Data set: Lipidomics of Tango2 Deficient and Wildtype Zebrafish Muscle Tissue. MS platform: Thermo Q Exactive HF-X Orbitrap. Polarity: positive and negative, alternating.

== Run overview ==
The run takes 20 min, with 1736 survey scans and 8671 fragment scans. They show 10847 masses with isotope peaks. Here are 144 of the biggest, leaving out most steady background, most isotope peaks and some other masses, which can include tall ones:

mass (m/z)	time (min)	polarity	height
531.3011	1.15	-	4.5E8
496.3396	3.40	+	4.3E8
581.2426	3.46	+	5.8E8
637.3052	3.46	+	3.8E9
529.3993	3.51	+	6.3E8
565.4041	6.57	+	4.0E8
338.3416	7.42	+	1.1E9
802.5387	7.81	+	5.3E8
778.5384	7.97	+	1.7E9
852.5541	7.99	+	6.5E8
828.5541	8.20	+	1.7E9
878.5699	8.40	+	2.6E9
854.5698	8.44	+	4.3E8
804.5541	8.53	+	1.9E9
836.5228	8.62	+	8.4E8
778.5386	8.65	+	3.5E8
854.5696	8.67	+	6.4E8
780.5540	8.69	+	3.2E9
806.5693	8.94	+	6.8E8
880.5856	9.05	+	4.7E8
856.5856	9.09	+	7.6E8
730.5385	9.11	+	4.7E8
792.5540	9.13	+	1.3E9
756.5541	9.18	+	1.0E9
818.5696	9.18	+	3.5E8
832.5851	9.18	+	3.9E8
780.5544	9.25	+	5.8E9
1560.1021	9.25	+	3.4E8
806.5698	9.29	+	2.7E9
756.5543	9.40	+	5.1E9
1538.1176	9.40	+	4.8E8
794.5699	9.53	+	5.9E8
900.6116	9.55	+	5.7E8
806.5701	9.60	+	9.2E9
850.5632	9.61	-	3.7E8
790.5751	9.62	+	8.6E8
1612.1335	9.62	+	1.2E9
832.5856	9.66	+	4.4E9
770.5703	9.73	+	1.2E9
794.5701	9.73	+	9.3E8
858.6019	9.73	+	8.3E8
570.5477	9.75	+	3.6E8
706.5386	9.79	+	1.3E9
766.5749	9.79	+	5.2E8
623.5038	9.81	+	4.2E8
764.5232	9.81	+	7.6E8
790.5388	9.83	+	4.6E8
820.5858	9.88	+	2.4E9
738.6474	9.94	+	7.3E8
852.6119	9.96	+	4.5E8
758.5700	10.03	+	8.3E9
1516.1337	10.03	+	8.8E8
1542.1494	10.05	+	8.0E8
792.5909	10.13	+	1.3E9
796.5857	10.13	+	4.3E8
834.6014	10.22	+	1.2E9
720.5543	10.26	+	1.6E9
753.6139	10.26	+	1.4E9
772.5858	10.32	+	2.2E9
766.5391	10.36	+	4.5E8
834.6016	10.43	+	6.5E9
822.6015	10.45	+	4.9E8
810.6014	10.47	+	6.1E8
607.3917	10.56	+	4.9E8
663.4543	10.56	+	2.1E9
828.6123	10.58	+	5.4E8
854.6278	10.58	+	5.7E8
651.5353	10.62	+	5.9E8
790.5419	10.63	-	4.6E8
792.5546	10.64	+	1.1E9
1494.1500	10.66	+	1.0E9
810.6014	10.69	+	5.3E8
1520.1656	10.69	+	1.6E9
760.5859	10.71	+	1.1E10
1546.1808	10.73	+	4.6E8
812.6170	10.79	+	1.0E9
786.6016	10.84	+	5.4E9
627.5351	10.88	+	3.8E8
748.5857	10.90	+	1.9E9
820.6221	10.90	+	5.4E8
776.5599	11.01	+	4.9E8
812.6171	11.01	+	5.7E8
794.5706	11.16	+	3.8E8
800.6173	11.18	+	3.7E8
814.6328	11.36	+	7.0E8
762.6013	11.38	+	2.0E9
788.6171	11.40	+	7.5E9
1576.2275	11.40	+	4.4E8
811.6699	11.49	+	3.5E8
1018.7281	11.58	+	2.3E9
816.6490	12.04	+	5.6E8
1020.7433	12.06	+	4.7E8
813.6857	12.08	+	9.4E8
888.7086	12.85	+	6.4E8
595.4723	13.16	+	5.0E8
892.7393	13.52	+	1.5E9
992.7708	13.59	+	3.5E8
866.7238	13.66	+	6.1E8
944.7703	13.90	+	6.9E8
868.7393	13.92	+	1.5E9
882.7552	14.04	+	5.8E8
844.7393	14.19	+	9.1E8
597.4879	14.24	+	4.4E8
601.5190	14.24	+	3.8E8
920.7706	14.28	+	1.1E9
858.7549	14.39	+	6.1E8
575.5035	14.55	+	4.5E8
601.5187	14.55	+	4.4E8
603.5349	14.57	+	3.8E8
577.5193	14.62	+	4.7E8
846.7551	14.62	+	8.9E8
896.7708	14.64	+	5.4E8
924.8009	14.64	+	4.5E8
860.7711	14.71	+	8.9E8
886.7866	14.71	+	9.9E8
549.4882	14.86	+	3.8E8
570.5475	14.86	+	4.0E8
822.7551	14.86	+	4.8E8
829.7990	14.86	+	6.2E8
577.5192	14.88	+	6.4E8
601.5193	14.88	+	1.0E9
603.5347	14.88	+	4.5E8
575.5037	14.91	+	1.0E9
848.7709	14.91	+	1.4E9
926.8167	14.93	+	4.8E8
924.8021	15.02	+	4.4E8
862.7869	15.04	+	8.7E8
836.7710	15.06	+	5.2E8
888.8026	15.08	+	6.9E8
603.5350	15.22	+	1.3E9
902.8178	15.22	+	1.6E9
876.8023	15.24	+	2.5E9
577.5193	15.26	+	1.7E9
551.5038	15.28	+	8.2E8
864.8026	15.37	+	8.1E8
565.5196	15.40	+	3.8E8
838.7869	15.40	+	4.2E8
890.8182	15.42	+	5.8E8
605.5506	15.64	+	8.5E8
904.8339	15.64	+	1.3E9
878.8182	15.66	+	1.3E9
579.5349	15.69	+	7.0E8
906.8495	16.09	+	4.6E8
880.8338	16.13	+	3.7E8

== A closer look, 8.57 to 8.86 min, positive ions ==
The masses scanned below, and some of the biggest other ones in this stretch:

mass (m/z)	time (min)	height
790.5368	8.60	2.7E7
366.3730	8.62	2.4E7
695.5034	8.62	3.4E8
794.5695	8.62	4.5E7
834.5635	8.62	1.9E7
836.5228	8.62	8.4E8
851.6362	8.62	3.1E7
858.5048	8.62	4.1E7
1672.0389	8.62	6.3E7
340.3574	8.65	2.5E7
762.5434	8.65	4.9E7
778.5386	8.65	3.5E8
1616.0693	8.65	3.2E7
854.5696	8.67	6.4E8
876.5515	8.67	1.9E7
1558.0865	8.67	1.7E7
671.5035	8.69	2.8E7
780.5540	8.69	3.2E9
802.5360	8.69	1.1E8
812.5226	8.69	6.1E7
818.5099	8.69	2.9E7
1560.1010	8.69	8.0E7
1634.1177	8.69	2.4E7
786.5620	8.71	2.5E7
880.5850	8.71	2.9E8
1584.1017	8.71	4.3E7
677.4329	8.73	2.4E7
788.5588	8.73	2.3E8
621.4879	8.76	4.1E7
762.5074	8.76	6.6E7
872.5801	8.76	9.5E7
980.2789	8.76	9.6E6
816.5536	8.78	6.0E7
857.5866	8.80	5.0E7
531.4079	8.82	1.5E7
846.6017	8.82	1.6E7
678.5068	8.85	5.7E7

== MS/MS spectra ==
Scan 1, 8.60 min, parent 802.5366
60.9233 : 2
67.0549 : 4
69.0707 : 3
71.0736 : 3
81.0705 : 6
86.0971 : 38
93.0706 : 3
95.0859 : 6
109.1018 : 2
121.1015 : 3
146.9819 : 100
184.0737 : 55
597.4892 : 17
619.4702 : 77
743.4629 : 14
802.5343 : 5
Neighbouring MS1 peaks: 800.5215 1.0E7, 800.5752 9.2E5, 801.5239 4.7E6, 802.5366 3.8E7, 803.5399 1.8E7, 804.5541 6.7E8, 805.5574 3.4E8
Lipid PC 36:5 (C44H78NO8P, [M+Na]+); chains and positions are not fixed. Estimated probability 0.92.
Annotated peaks:
  m/z 802.5343 precursor
  m/z 743.4629 C41H69NaO8P+
  m/z 146.9819 C2H5NaO4P+
  m/z 95.0859 C7H11+
  m/z 86.0971 C5H12N+
  m/z 81.0705 C6H9+
  m/z 67.0549 C5H7+

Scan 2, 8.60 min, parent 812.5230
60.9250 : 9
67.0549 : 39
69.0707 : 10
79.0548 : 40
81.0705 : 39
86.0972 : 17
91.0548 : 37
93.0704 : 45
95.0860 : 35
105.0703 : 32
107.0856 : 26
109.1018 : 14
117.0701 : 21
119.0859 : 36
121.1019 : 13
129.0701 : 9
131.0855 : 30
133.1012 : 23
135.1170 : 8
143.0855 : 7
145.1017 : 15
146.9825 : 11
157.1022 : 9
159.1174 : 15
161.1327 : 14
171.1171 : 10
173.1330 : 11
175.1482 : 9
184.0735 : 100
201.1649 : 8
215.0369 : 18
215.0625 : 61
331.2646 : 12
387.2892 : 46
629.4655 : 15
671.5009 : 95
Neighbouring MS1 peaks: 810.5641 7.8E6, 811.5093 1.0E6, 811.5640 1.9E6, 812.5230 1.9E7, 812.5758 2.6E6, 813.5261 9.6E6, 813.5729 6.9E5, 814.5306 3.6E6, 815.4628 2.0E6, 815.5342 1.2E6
Composition C47H75NO8P+; not identified further. Estimated probability 0.99. Likely class: Glycerophospholipids.
Annotated peaks:
  m/z 387.2892 C25H39O3+
  m/z 331.2646 C22H35O2+
  m/z 201.1649 C15H21+
  m/z 184.0735 C5H15NO4P+
  m/z 175.1482 C13H19+
  m/z 173.1330 C13H17+
  m/z 171.1171 C13H15+
  m/z 161.1327 C12H17+
  m/z 159.1174 C12H15+
  m/z 157.1022 C12H13+
  m/z 145.1017 C11H13+
  m/z 143.0855 C11H11+
  m/z 135.1170 C10H15+
  m/z 133.1012 C10H13+
  m/z 131.0855 C10H11+
  m/z 129.0701 C10H9+
  m/z 121.1019 C9H13+
  m/z 119.0859 C9H11+
  m/z 117.0701 C9H9+
  m/z 109.1018 C8H13+
  m/z 107.0856 C8H11+
  m/z 105.0703 C8H9+
  m/z 95.0860 C7H11+
  m/z 93.0704 C7H9+
  m/z 91.0548 C7H7+
  m/z 86.0972 C5H12N+
  m/z 81.0705 C6H9+
  m/z 79.0548 C6H7+
  m/z 69.0707 C5H9+
  m/z 67.0549 C5H7+

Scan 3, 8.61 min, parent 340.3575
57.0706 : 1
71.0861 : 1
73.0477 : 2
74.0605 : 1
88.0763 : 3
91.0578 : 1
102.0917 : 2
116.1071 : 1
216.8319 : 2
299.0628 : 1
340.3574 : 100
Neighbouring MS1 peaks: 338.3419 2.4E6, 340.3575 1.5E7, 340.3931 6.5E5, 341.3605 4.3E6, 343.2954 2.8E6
Ion C22H46NO+, likely [M+H]+ of C22H45NO; structure open. Estimated probability 0.95. Likely class: Fatty Acyls.
Ranked candidates for C22H45NO [M+H]+:
  Docosanamide, CCCCCCCCCCCCCCCCCCCCCC(N)=O 0.41
  something else 0.59
Annotated peaks:
  m/z 340.3574 precursor
  m/z 116.1071 C6H14NO+
  m/z 102.0917 C5H12NO+
  m/z 88.0763 C4H10NO+
  m/z 74.0605 C3H8NO+
  m/z 71.0861 C5H11+
  m/z 57.0706 C4H9+

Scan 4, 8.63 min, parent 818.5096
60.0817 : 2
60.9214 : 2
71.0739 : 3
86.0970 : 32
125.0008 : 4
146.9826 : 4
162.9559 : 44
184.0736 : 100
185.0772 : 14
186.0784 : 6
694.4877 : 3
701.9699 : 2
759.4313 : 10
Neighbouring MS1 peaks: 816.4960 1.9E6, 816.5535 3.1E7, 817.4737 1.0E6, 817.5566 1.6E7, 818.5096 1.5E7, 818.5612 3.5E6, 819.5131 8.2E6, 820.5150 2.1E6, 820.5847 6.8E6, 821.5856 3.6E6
Comes out with scan 1, and the two masses fit one molecule, C44H78NO8P, as [M+Na]+ there and [M+K]+ here. Lipid PC 36:5 (C44H78NO8P, [M+K]+); chains and positions are not fixed. Another ion of the same compound would help confirm this. Estimated probability 0.91.
Annotated peaks:
  m/z 162.9559 C2H5KO4P+
  m/z 86.0970 C5H12N+

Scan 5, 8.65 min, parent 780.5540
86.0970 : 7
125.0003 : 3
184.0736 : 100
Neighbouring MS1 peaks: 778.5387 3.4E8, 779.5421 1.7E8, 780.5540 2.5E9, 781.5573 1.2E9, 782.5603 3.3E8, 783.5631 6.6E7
Appears at about the same time as scan 1, and the two masses fit one molecule, C44H78NO8P, as [M+Na]+ there and [M+H]+ here. [M+H]+ of PC 36:5, C44H78NO8P (rule-based lipid annotation). Only the total of carbons and double bonds is known.
Annotated peaks:
  m/z 184.0736 C5H15NO4P+
  m/z 86.0970 C5H12N+

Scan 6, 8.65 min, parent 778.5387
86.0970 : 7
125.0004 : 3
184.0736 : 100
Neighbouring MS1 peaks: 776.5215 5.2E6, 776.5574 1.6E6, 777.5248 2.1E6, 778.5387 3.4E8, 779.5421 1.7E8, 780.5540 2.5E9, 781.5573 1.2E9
Level 3: PC 36:6 | C44H76NO8P | [M+H]+.
Annotated peaks:
  m/z 184.0736 C5H15NO4P+
  m/z 86.0970 C5H12N+

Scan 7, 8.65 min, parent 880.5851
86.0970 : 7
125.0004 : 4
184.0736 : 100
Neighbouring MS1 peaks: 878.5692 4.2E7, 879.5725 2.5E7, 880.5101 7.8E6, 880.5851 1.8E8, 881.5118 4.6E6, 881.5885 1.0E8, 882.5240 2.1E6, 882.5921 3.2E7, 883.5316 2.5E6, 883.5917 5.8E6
Tentative composition C52H83NO8P+. Estimated probability 0.74.
Annotated peaks:
  m/z 184.0736 C5H15NO4P+
  m/z 86.0970 C5H12N+

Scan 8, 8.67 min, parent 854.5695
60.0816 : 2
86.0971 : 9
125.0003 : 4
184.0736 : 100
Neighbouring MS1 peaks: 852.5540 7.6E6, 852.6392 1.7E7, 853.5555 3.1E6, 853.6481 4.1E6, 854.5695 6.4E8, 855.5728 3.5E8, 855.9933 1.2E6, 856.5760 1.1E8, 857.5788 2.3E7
[M+H]+ of PC 42:10, C50H80NO8P (rule-based lipid annotation).
Annotated peaks:
  m/z 184.0736 C5H15NO4P+
  m/z 86.0971 C5H12N+

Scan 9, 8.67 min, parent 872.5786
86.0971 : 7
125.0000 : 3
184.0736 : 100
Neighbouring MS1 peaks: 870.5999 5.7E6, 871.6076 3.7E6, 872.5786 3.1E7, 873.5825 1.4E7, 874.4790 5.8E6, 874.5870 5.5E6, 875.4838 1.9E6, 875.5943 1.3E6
Likely the lipid PC 42:9;O (C50H82NO9P, [M+H]+). Estimated probability 0.88.
Annotated peaks:
  m/z 184.0736 C5H15NO4P+
  m/z 86.0971 C5H12N+

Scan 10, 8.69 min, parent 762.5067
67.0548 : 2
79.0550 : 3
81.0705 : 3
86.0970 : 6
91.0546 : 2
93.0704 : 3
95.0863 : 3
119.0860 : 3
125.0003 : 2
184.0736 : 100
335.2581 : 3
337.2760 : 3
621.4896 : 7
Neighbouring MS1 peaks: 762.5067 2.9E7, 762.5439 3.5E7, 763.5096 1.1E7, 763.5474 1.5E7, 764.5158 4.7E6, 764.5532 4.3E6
Tentative composition C41H74NNaO8P+. Estimated probability 0.78. The spectrum may be mixed.
Annotated peaks:
  m/z 86.0970 C5H12N+

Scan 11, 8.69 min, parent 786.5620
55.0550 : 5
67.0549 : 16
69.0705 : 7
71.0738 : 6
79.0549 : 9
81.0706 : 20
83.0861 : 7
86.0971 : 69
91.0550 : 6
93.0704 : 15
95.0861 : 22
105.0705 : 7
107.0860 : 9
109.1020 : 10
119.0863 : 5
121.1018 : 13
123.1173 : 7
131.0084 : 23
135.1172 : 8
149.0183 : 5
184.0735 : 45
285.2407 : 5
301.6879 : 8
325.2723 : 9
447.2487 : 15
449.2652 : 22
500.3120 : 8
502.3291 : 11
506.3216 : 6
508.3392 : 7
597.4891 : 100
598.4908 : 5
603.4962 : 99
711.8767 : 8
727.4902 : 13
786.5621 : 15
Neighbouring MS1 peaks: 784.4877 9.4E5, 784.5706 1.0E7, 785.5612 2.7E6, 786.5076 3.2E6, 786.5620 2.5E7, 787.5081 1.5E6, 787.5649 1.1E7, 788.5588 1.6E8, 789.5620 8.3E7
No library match. No formula scored well. Mass differences fit C3H9N to 727.4902. By mass alone: 135.1172 C10H15+, 123.1173 C9H15+, 121.1018 C9H13+, 119.0863 C9H11+, 109.1020 C8H13+, 107.0860 C8H11+, 105.0705 C8H9+, 95.0861 C7H11+, 93.0704 C7H9+, 91.0550 C7H7+, 86.0971 C5H12N+, 83.0861 C6H11+, 81.0706 C6H9+, 79.0549 C6H7+, 69.0705 C5H9+, 67.0549 C5H7+, 55.0550 C4H7+.

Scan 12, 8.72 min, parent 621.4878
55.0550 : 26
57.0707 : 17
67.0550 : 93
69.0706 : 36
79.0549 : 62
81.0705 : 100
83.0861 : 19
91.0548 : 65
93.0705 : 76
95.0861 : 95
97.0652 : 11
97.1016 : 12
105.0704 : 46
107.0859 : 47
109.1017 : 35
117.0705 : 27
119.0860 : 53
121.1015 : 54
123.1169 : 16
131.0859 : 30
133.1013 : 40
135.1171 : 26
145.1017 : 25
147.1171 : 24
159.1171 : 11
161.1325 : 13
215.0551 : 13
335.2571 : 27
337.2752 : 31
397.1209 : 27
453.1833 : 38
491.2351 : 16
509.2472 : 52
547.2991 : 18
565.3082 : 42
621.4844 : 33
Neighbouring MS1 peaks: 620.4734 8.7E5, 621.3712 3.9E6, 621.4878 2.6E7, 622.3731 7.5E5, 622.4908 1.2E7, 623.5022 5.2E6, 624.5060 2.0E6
Tentative composition C41H65O4+.
Annotated peaks:
  m/z 621.4844 precursor
  m/z 337.2752 C21H37O3+
  m/z 161.1325 C12H17+
  m/z 159.1171 C12H15+
  m/z 147.1171 C11H15+
  m/z 145.1017 C11H13+
  m/z 135.1171 C10H15+
  m/z 133.1013 C10H13+
  m/z 131.0859 C10H11+
  m/z 123.1169 C9H15+
  m/z 121.1015 C9H13+
  m/z 119.0860 C9H11+
  m/z 117.0705 C9H9+
  m/z 109.1017 C8H13+
  m/z 107.0859 C8H11+
  m/z 105.0704 C8H9+
  m/z 97.1016 C7H13+
  m/z 97.0652 C6H9O+
  m/z 95.0861 C7H11+
  m/z 93.0705 C7H9+
  m/z 91.0548 C7H7+
  m/z 83.0861 C6H11+
  m/z 81.0705 C6H9+
  m/z 79.0549 C6H7+
  m/z 69.0706 C5H9+
  m/z 67.0550 C5H7+
  m/z 57.0707 C4H9+
  m/z 55.0550 C4H7+

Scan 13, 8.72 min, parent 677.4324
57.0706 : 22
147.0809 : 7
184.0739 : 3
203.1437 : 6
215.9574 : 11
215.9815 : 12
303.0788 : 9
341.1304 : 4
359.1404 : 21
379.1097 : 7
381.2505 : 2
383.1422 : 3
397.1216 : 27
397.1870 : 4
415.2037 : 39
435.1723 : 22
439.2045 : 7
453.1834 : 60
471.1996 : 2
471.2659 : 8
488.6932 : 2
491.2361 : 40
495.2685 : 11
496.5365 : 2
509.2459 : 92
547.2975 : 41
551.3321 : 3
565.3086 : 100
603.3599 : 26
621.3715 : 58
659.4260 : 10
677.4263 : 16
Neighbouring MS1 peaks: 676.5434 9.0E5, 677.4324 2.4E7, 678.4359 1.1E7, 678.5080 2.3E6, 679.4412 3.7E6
Tentative composition C42H62O5P+. Estimated probability 0.51.
Annotated peaks:
  m/z 659.4260 C42H60O4P+
  m/z 621.3715 C38H54O5P+
  m/z 603.3599 C38H52O4P+
  m/z 565.3086 C34H46O5P+
  m/z 547.2975 C34H44O4P+
  m/z 509.2459 C30H38O5P+
  m/z 495.2685 C30H40O4P+
  m/z 491.2361 C30H36O4P+
  m/z 471.2659 C28H40O4P+
  m/z 453.1834 C26H30O5P+
  m/z 439.2045 C26H32O4P+
  m/z 435.1723 C26H28O4P+
  m/z 415.2037 C24H32O4P+
  m/z 397.1216 C22H22O5P+
  m/z 379.1097 C22H20O4P+
  m/z 341.1304 C20H22O3P+
  m/z 303.0788 C16H16O4P+
  m/z 203.1437 C14H19O+
  m/z 147.0809 C10H11O+
  m/z 57.0706 C4H9+

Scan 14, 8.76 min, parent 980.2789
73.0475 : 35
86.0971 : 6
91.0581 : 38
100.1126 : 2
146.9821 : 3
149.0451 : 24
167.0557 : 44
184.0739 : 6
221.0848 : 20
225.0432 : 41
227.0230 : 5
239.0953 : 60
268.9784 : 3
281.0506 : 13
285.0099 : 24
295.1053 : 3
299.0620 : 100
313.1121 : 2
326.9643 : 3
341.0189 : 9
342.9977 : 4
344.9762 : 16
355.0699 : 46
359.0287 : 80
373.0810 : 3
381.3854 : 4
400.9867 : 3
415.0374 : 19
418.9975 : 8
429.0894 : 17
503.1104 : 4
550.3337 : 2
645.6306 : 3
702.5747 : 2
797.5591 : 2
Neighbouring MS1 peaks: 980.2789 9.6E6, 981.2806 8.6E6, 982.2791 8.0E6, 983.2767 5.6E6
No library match. No formula scored well. By mass alone: 149.0451 C5H9O5+, 86.0971 C5H12N+.

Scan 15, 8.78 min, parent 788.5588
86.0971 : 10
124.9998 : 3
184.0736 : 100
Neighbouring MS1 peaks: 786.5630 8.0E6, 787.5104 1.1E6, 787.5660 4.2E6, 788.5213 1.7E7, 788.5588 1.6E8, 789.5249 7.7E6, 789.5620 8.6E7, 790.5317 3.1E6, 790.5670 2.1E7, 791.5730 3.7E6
Tentative composition C44H80NNaO7P+. Estimated probability 0.86. Likely class: Glycerophospholipids. A better scan would help confirm this.
Annotated peaks:
  m/z 86.0971 C5H12N+

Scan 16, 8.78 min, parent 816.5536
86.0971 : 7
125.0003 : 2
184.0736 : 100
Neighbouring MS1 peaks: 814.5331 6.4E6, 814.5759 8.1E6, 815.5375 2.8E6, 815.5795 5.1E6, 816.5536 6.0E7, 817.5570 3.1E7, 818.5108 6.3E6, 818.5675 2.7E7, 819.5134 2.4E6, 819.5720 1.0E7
Tentative composition C47H79NO8P+.
Annotated peaks:
  m/z 184.0736 C5H15NO4P+
  m/z 86.0971 C5H12N+

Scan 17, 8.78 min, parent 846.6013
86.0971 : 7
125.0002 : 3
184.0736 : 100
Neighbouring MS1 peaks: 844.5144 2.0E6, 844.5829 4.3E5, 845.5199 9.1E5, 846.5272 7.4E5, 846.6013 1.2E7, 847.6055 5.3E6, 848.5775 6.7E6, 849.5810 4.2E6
Tentative composition C49H85NO8P+. Estimated probability 0.82. Likely class: Glycerophospholipids.
Annotated peaks:
  m/z 184.0736 C5H15NO4P+
  m/z 86.0971 C5H12N+

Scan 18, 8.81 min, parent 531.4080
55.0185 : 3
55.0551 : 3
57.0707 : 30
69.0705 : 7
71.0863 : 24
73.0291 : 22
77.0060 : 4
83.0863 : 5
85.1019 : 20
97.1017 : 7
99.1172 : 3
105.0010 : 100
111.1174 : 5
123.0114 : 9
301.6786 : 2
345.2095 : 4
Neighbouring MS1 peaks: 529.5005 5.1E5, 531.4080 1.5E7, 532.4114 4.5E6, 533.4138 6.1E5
Likely CCCCCCCCCCCCOC(=O)CCSCCC(=O)OCCCCCCC(O)CCCCC or a close isomer (C30H58O5S, [M+H]+). Estimated probability 0.87. Likely class: Carboxylic acids and derivatives.
Annotated peaks:
  m/z 345.2095 C18H33O4S+
  m/z 123.0114 C3H7O3S+
  m/z 111.1174 C8H15+
  m/z 105.0010 C3H5O2S+
  m/z 97.1017 C7H13+
  m/z 85.1019 C6H13+
  m/z 83.0863 C6H11+
  m/z 77.0060 C2H5OS+
  m/z 73.0291 C3H5O2+
  m/z 71.0863 C5H11+
  m/z 69.0705 C5H9+
  m/z 57.0707 C4H9+

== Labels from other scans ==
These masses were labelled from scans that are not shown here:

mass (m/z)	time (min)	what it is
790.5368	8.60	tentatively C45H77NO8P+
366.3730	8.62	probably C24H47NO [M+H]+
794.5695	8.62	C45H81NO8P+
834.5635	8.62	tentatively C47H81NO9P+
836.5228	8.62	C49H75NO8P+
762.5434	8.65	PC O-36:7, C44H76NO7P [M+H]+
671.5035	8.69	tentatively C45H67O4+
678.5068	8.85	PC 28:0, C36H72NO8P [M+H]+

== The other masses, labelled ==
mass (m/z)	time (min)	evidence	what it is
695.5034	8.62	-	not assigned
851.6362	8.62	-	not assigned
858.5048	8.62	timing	probably [M+Na]+ of the molecule that gives 836.5228 (C49H74NO8P)
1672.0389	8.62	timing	probably [2M+H]+ of the molecule that gives 836.5228 (C49H74NO8P)
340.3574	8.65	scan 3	probably C22H45NO [M+H]+
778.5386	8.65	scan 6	PC 36:6, C44H76NO8P [M+H]+
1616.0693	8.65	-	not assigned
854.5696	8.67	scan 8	PC 42:10, C50H80NO8P [M+H]+
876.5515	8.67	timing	probably [M+Na]+ of the molecule that gives 854.5696 (PC 42:10)
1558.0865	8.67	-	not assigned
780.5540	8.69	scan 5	PC 36:5, C44H78NO8P [M+H]+
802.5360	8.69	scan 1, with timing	probably [M+Na]+ of the molecule that gives 780.5540 (PC 36:5)
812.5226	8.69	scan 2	C47H75NO8P+
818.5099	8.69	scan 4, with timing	probably [M+K]+ of the molecule that gives 780.5540 (PC 36:5)
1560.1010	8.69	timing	probably [2M+H]+ of the molecule that gives 780.5540 (PC 36:5)
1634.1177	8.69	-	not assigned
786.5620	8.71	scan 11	not assigned
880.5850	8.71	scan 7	tentatively C52H83NO8P+
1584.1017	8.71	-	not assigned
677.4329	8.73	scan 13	tentatively C42H62O5P+
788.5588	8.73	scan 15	tentatively C44H80NNaO7P+
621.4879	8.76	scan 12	tentatively C41H65O4+
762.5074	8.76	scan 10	tentatively C41H74NNaO8P+ (the spectrum may be mixed)
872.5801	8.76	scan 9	likely PC 42:9;O, C50H82NO9P [M+H]+
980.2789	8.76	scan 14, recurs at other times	not assigned (perhaps background, or a peak's tail)
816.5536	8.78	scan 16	tentatively C47H79NO8P+
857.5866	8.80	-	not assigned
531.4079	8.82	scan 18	likely CCCCCCCCCCCCOC(=O)CCSCCC(=O)OCCCCCCC(O)CCCCC or an isomer, C30H58O5S [M+H]+, usually a lab contaminant
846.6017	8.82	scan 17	tentatively C49H85NO8P+

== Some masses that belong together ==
- At 8.62 min, 3 masses probably come from one molecule, C49H74NO8P: 836.5228 [M+H]+, 858.5048 [M+Na]+ and 1672.0389 [2M+H]+.
- At 8.67 min, 2 masses probably come from one molecule, PC 42:10 (C50H80NO8P): 854.5696 [M+H]+ and 876.5515 [M+Na]+.
- At 8.69 min, 4 masses probably come from one molecule, PC 36:5 (C44H78NO8P): 780.5540 [M+H]+, 802.5360 [M+Na]+, 818.5099 [M+K]+ and 1560.1010 [2M+H]+.